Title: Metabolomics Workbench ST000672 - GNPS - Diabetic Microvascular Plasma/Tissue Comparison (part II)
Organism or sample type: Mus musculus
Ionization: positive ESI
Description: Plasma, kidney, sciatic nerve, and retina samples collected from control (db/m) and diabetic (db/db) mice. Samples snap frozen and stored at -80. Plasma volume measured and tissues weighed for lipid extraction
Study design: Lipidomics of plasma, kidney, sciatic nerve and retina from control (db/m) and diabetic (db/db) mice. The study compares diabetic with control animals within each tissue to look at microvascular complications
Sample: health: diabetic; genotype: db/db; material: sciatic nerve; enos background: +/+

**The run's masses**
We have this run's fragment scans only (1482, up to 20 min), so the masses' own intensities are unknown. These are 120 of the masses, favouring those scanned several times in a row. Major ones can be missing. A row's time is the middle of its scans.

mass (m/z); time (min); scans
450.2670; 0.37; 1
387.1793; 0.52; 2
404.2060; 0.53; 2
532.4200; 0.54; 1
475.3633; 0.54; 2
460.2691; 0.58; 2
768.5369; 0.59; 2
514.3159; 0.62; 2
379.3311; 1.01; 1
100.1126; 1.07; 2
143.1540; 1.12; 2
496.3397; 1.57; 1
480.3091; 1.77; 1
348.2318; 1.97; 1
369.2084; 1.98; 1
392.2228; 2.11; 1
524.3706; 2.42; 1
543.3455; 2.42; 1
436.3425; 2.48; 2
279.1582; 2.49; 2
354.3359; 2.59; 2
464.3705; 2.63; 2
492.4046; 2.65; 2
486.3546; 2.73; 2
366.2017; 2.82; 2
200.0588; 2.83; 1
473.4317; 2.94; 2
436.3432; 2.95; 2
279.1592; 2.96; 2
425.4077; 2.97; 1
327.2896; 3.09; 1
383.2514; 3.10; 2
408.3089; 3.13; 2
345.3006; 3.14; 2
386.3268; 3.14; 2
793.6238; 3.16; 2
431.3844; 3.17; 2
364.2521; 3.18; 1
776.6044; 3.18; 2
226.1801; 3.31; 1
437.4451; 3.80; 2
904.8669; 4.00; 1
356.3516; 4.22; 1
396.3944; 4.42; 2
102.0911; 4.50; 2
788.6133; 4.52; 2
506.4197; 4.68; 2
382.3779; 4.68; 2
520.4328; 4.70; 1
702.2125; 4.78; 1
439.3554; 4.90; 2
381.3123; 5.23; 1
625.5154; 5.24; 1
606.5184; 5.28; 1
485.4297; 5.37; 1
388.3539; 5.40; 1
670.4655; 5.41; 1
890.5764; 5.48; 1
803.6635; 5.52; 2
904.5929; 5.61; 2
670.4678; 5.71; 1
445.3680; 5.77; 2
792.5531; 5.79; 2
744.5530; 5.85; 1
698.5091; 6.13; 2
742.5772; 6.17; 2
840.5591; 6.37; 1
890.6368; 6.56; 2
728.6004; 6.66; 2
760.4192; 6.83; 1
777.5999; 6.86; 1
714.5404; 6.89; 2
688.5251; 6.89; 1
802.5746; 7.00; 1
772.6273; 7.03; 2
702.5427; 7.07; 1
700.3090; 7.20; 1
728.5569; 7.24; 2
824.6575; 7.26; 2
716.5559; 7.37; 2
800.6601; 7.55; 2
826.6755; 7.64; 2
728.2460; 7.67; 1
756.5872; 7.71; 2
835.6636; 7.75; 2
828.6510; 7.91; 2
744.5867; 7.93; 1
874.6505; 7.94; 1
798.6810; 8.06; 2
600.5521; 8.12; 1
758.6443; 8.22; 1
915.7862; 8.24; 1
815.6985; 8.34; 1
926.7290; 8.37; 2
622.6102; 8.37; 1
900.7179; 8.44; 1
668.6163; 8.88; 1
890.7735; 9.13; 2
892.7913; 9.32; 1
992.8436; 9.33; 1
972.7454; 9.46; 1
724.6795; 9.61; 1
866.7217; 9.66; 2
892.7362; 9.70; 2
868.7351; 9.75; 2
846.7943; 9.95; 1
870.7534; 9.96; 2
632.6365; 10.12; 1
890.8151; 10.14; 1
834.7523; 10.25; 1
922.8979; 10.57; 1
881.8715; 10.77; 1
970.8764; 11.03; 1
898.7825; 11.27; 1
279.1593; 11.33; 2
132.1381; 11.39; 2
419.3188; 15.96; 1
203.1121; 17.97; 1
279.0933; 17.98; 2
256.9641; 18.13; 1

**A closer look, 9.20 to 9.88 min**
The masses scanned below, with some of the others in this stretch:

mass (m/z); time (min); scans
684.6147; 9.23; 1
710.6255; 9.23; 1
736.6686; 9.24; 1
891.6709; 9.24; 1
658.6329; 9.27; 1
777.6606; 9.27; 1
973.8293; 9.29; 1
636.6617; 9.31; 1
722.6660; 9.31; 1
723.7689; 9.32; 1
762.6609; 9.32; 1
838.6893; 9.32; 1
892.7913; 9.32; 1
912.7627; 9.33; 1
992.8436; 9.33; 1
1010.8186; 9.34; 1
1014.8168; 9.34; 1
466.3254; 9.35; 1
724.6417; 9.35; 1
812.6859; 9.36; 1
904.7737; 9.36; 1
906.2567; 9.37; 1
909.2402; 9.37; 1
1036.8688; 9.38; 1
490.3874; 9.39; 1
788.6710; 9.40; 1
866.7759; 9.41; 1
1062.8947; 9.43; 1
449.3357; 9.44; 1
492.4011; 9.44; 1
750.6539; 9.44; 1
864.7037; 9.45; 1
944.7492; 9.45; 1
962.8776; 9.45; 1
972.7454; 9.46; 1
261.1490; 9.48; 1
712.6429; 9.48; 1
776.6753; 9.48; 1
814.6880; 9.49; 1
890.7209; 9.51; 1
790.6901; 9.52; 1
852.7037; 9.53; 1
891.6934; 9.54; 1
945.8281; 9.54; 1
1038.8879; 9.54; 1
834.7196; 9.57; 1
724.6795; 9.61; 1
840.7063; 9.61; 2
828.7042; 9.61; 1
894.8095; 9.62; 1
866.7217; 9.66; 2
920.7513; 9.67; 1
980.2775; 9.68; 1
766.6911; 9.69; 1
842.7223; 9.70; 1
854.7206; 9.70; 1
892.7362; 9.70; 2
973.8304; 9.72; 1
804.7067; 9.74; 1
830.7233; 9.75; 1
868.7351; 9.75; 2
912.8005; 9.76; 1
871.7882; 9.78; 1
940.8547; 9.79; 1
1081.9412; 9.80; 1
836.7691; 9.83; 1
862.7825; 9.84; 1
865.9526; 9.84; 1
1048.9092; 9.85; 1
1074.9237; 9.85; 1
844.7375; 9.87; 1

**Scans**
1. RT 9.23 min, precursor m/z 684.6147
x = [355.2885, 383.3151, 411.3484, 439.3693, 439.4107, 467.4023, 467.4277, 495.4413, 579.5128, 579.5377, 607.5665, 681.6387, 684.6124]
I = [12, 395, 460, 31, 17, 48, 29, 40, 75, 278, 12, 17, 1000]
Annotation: Assigned ions: 579.5377 C37H71O4+, 495.4413 C31H59O4+, 411.3484 C25H47O4+, 383.3151 C23H43O4+. Lipid: TG 38:0 (C41H78O6, [M+NH4]+).

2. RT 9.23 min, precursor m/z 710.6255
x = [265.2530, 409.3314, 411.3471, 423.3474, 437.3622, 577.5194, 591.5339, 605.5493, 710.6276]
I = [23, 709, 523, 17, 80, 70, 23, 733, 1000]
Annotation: Peaks explained: 605.5493 C39H73O4+, 409.3314 C25H45O4+. triacylglycerol; TG 40:1; C43H80O6; [M+NH4]+.

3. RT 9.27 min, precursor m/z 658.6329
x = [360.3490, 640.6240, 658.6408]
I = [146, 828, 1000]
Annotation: Likely inorganic or metal-containing ion. This scan alone may not settle the call. Estimated probability 0.72.

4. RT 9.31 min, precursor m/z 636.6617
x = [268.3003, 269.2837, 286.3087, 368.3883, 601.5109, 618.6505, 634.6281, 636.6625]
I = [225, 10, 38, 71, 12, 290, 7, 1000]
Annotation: Precursor loses H2O to 618.6505. The ion is C42H86NO2+. This scan alone may not settle the call.

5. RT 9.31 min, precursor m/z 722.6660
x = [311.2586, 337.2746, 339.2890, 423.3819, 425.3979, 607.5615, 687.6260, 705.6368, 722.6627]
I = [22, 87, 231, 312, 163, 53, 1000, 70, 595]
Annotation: Level 3: DG 42:2 | C45H84O5 | [M+NH4]+.

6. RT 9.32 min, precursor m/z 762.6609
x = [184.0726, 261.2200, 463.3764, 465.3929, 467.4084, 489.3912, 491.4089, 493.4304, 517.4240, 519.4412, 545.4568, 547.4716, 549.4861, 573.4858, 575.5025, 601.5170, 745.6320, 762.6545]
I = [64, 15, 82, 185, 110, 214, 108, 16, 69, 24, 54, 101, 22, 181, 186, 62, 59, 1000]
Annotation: Fragment formulas: 575.5025 C37H67O4+, 489.3912 C31H53O4+. triacylglycerol; TG 44:3; C47H84O6; [M+NH4]+.

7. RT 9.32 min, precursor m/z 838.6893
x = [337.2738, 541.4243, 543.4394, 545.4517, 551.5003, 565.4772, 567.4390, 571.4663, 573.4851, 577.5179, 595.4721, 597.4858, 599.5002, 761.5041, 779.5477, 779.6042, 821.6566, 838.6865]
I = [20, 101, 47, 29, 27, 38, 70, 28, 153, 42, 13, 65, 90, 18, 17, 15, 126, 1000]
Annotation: Assigned product ions: 599.5002 C39H67O4+, 573.4851 C37H65O4+, 541.4243 C35H57O4+. The ion is best explained as C53H92NO6+.

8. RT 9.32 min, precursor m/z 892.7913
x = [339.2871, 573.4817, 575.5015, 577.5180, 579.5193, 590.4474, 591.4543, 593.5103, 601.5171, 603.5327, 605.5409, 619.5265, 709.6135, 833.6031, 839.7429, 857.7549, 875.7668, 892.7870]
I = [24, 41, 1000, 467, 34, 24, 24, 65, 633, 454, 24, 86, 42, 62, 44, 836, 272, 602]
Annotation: Precursor loses NH3 to 875.7668, H2O + NH3 to 857.7549.

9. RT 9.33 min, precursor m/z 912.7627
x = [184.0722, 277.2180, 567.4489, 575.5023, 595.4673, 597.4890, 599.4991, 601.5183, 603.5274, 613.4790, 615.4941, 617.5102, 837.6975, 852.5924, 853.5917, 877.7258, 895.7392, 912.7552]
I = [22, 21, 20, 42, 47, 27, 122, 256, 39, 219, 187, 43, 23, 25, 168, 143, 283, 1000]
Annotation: Precursor loses NH3 to 895.7392, H2O + NH3 to 877.7258. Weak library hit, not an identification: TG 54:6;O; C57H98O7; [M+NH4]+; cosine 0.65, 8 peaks.

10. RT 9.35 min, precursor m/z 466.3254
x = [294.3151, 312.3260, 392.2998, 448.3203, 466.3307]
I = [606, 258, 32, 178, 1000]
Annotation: Fragments: 448.3203 C23H47NO5P+, 312.3260 C20H42NO+, 294.3151 C20H40N+. Ion C23H49NO6P+, likely [M+H]+ of C23H48NO6P; structure open. Estimated probability 0.98. Likely class: Glycerophospholipids.

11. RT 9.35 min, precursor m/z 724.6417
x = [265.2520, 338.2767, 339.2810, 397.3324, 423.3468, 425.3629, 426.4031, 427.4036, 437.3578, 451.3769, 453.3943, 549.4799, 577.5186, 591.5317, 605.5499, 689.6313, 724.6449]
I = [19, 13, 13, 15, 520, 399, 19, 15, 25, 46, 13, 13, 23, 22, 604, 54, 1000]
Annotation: Fragments: 605.5499 C39H73O4+, 451.3769 C28H51O4+, 425.3629 C26H49O4+, 423.3468 C26H47O4+. triacylglycerol; TG 41:1; C44H82O6; [M+NH4]+.

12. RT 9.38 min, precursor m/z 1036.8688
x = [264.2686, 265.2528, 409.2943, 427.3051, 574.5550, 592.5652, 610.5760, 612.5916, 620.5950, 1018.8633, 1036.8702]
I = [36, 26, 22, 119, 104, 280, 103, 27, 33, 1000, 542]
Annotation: Ion C62H118NO10+, likely [M+H]+ of C62H117NO10; structure open. Estimated probability 0.96. Likely class: Sphingolipids.

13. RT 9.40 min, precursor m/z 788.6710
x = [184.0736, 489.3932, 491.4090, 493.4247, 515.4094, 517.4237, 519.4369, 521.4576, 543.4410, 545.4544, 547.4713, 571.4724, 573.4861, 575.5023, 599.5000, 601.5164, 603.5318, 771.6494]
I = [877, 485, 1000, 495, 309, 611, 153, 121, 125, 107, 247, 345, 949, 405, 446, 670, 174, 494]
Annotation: Assigned ions: 601.5164 C39H69O4+, 573.4861 C37H65O4+, 491.4090 C31H55O4+. [M+NH4]+ of TG 46:4, C49H86O6 (rule-based lipid annotation).

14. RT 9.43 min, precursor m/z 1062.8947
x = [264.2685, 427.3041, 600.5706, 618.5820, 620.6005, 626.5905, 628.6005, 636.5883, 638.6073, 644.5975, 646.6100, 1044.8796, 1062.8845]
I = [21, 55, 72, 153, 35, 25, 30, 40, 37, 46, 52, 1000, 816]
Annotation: Fragment formulas: 1044.8796 C64H118NO9+, 618.5820 C40H76NO3+, 600.5706 C40H74NO2+. Ion C64H120NO10+, likely [M+H]+ of C64H119NO10; structure open. Estimated probability 0.96. Likely class: Sphingolipids.
Possible structures for C64H119NO10 [M+H]+ (probability): CCCCCCC=CCCCCCCCCCC(=O)OC1C(OCC(NC(=O)C(O)CCCCCCCCCCC=CCCCCCCCC)C(O)C=CCCCCCCCCCCCCC)OC(CO)C(O)C1O: 49%; CCCCCCC=CCCCCCCCCCC(=O)OC1C(OCC(NC(=O)C(O)CCCCCCCCCCCCC=CCCCCCCCC)C(O)C=CCCCCCCCCCCC)OC(CO)C(O)C1O: 14%; not listed: 37%

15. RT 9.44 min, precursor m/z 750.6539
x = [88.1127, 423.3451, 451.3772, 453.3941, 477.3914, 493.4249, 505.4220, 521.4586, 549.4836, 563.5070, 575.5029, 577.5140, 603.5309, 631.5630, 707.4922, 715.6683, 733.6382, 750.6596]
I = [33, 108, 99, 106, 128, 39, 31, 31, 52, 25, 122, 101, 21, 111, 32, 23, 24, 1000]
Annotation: Assigned product ions: 631.5630 C41H75O4+, 575.5029 C37H67O4+, 477.3914 C30H53O4+, 453.3941 C28H53O4+, 451.3772 C28H51O4+, 423.3451 C26H47O4+. The ion is C46H88NO6+. Estimated probability 1.00. Likely class: Glycerolipids.

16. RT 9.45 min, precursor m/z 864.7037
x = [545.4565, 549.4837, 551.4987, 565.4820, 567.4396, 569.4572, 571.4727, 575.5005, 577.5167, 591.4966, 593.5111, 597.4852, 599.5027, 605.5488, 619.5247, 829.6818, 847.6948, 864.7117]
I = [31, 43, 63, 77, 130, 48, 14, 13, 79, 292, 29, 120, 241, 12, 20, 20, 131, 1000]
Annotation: Lipid: TG 52:8 (C55H90O6, [M+NH4]+). Only the total of carbons and double bonds is known.

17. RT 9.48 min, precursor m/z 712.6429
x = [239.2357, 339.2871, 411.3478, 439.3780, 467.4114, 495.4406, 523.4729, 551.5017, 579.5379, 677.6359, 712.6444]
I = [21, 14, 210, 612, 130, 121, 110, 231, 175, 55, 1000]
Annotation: Peaks explained: 551.5017 C35H67O4+, 439.3780 C27H51O4+. The ion is C43H86NO6+. Estimated probability 1.00. Likely class: Glycerolipids.

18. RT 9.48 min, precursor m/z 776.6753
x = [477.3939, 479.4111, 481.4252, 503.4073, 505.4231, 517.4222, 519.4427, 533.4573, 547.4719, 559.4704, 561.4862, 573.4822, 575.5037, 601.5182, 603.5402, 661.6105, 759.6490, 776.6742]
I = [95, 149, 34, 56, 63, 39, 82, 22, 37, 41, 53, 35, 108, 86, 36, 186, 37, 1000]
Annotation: Fragment formulas: 661.6105 C43H81O4+, 479.4111 C30H55O4+. [M+NH4]+ of TG 45:3, C48H86O6 (rule-based lipid annotation).

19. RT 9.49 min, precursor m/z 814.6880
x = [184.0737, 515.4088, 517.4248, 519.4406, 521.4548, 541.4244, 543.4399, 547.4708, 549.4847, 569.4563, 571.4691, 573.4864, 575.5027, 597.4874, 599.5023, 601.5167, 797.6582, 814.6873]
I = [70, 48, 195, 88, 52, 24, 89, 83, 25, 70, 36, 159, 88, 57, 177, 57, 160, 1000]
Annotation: Level 4: C51H92NO6+.

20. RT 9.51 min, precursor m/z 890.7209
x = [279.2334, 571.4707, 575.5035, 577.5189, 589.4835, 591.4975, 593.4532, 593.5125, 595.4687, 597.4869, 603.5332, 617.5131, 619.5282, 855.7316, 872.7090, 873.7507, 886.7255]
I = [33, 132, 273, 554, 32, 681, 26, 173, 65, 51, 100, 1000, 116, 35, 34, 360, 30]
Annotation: Fragments: 617.5131 C39H69O5+, 593.5125 C37H69O5+, 591.4975 C37H67O5+, 577.5189 C37H69O4+, 575.5035 C37H67O4+, 571.4707 C37H63O4+. Best ion formula, uncertain: C57H96NO6+.

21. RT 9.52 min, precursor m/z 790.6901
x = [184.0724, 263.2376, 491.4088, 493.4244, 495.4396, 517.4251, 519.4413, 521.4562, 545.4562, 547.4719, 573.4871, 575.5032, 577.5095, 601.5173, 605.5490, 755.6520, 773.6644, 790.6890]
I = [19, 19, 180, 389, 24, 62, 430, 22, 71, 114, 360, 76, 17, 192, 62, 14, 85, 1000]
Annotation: Level 3: TG 46:3 | C49H88O6 | [M+NH4]+.

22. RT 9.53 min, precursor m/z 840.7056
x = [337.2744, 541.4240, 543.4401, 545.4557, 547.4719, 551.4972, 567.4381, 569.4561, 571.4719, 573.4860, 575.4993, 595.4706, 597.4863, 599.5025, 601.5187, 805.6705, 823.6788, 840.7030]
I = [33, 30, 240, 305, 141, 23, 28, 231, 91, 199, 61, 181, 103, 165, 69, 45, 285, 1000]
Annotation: Fragments: 823.6788 C53H91O6+, 595.4706 C39H63O4+, 573.4860 C37H65O4+, 569.4561 C37H61O4+, 545.4557 C35H61O4+, 543.4401 C35H59O4+. Lipid: TG 50:6 (C53H90O6, [M+NH4]+). Only the total of carbons and double bonds is known.

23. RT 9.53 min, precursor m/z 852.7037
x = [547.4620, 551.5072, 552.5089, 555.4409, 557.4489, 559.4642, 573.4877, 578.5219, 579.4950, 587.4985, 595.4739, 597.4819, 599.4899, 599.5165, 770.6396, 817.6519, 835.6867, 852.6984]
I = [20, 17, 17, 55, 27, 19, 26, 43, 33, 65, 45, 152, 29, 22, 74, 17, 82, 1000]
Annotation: Fragments: 835.6867 C54H91O6+, 595.4739 C39H63O4+, 555.4409 C36H59O4+. Level 3: TG 51:7 | C54H90O6 | [M+NH4]+.

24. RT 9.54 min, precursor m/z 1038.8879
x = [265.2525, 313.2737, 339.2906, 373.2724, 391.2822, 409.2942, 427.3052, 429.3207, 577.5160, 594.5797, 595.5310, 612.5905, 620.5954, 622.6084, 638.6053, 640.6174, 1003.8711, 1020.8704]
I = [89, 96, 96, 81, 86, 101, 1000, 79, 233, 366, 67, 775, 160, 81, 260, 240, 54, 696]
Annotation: Assigned product ions: 638.6053 C40H80NO4+, 612.5905 C38H78NO4+, 594.5797 C38H76NO3+, 427.3052 C24H43O6+. Ion C62H120NO10+, likely [M+H]+ of C62H119NO10; structure open. Estimated probability 0.91. Likely class: Sphingolipids.
Possible structures for C62H119NO10 [M+H]+ (probability): CCCCCCCCCCCCCC=CC(O)C(COC1OC(CO)C(O)C(O)C1OC(=O)CCCCCCCCCCCCCCC)NC(=O)C(O)CCCCCCCCCCCCCCCCCCCC: 8%; CCCCCCCCCCCC=CC(O)C(COC1OC(CO)C(O)C(O)C1OC(=O)CCCCCCCCCCCCCCC)NC(=O)C(O)CCCCCCCCCCCCCCCCCCCCCC: 5%; not listed: 87%

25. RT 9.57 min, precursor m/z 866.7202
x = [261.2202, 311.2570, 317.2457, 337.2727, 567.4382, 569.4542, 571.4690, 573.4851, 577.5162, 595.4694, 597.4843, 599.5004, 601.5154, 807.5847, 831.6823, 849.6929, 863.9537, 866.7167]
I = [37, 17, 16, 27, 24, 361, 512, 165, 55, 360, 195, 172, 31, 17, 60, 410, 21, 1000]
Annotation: Peaks explained: 849.6929 C55H93O6+, 571.4690 C37H63O4+, 569.4542 C37H61O4+. [M+NH4]+ of TG 52:7, C55H92O6 (rule-based lipid annotation).

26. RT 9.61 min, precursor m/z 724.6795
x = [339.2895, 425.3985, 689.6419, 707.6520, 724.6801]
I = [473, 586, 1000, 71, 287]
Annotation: Peaks explained: 689.6419 C45H85O4+, 425.3985 C27H53O3+, 339.2895 C21H39O3+. [M+NH4]+ of DG 18:1_24:0, C45H86O5 (rule-based lipid annotation).

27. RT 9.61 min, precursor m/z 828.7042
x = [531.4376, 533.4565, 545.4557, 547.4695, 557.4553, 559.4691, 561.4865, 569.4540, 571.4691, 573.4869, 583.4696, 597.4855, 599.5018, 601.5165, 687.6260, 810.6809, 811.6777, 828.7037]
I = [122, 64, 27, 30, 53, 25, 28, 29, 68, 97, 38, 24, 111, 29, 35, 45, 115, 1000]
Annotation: Assigned ions: 811.6777 C52H91O6+, 599.5018 C39H67O4+. [M+NH4]+ of TG 49:5, C52H90O6 (rule-based lipid annotation).

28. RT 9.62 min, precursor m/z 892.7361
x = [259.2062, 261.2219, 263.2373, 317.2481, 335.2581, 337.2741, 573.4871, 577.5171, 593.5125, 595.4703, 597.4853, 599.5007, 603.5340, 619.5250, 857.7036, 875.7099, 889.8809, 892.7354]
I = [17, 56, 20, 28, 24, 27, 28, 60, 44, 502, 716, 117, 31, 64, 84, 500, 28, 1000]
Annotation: Lipid: TG 54:8 (C57H94O6, [M+NH4]+).

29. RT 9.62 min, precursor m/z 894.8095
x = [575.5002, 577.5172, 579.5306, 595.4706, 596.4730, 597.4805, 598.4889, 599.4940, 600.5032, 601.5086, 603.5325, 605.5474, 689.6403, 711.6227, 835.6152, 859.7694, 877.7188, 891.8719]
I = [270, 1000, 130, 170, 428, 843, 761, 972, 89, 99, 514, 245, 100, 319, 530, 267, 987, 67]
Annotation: The ion is C55H108NO7+. This scan alone may not settle the call.

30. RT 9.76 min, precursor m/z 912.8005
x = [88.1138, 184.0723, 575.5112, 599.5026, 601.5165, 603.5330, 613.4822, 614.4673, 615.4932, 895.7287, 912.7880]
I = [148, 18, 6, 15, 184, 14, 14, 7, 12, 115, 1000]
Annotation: Fragments: 613.4822 C39H65O5+, 601.5165 C39H69O4+, 599.5026 C39H67O4+. Ion C58H106NO6+, likely [M+NH4]+ of C58H102O6; structure open.

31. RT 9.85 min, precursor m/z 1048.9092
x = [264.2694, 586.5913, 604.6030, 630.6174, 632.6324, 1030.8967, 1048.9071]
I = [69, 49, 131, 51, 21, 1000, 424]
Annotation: Assigned product ions: 1030.8967 C64H120NO8+, 630.6174 C42H80NO2+, 604.6030 C40H78NO2+, 586.5913 C40H76NO+, 264.2694 C18H34N+. Best ion formula, uncertain: C64H122NO9+. Estimated probability 0.89. Likely class: Sphingolipids.

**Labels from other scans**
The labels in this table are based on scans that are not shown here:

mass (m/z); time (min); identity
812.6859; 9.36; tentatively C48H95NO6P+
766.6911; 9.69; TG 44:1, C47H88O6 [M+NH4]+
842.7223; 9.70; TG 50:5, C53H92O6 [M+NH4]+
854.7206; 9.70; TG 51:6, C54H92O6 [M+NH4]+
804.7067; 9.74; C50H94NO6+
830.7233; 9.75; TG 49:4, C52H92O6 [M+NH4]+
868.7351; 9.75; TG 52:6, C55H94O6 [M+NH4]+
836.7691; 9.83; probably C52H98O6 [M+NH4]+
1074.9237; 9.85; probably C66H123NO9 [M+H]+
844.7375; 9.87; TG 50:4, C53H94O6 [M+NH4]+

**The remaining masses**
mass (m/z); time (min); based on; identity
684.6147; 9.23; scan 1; TG 38:0, C41H78O6 [M+NH4]+
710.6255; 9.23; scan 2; TG 40:1, C43H80O6 [M+NH4]+
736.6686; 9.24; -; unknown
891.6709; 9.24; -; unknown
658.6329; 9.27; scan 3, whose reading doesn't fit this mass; unknown
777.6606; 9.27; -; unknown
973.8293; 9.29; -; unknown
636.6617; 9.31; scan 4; probably C42H86NO2+
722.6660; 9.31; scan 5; DG 42:2, C45H84O5 [M+NH4]+
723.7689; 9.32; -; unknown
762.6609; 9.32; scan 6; TG 44:3, C47H84O6 [M+NH4]+
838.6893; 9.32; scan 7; C53H92NO6+
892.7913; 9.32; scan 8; unknown
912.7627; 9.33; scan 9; unknown
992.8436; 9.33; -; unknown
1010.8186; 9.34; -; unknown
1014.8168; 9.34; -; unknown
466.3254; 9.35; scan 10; probably C23H48NO6P [M+H]+
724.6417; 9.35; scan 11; TG 41:1, C44H82O6 [M+NH4]+
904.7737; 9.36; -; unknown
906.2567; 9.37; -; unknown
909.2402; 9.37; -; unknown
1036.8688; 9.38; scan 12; probably C62H117NO10 [M+H]+
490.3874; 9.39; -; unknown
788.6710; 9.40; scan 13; TG 46:4, C49H86O6 [M+NH4]+
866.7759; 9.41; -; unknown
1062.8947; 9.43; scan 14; probably C64H119NO10 [M+H]+
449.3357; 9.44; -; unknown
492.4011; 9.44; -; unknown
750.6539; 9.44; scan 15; C46H88NO6+
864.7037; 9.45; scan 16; TG 52:8, C55H90O6 [M+NH4]+
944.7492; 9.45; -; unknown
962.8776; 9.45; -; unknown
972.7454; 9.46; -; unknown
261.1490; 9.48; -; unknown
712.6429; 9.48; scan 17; C43H86NO6+
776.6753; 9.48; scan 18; TG 45:3, C48H86O6 [M+NH4]+
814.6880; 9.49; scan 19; C51H92NO6+
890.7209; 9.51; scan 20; tentatively C57H96NO6+
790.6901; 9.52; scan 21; TG 46:3, C49H88O6 [M+NH4]+
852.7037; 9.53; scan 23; TG 51:7, C54H90O6 [M+NH4]+
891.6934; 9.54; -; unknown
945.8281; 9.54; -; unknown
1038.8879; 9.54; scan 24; probably C62H119NO10 [M+H]+
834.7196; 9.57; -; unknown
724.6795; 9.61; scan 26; DG 18:1_24:0, C45H86O5 [M+NH4]+
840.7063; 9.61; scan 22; TG 50:6, C53H90O6 [M+NH4]+
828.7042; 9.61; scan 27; TG 49:5, C52H90O6 [M+NH4]+
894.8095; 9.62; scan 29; probably C55H108NO7+
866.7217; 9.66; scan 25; TG 52:7, C55H92O6 [M+NH4]+
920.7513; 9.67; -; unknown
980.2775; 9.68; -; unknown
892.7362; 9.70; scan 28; TG 54:8, C57H94O6 [M+NH4]+
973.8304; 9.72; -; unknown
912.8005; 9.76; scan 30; probably C58H102O6 [M+NH4]+
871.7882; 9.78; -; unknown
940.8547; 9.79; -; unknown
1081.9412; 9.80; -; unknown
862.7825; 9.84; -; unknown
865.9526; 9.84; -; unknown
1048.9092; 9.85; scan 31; tentatively C64H122NO9+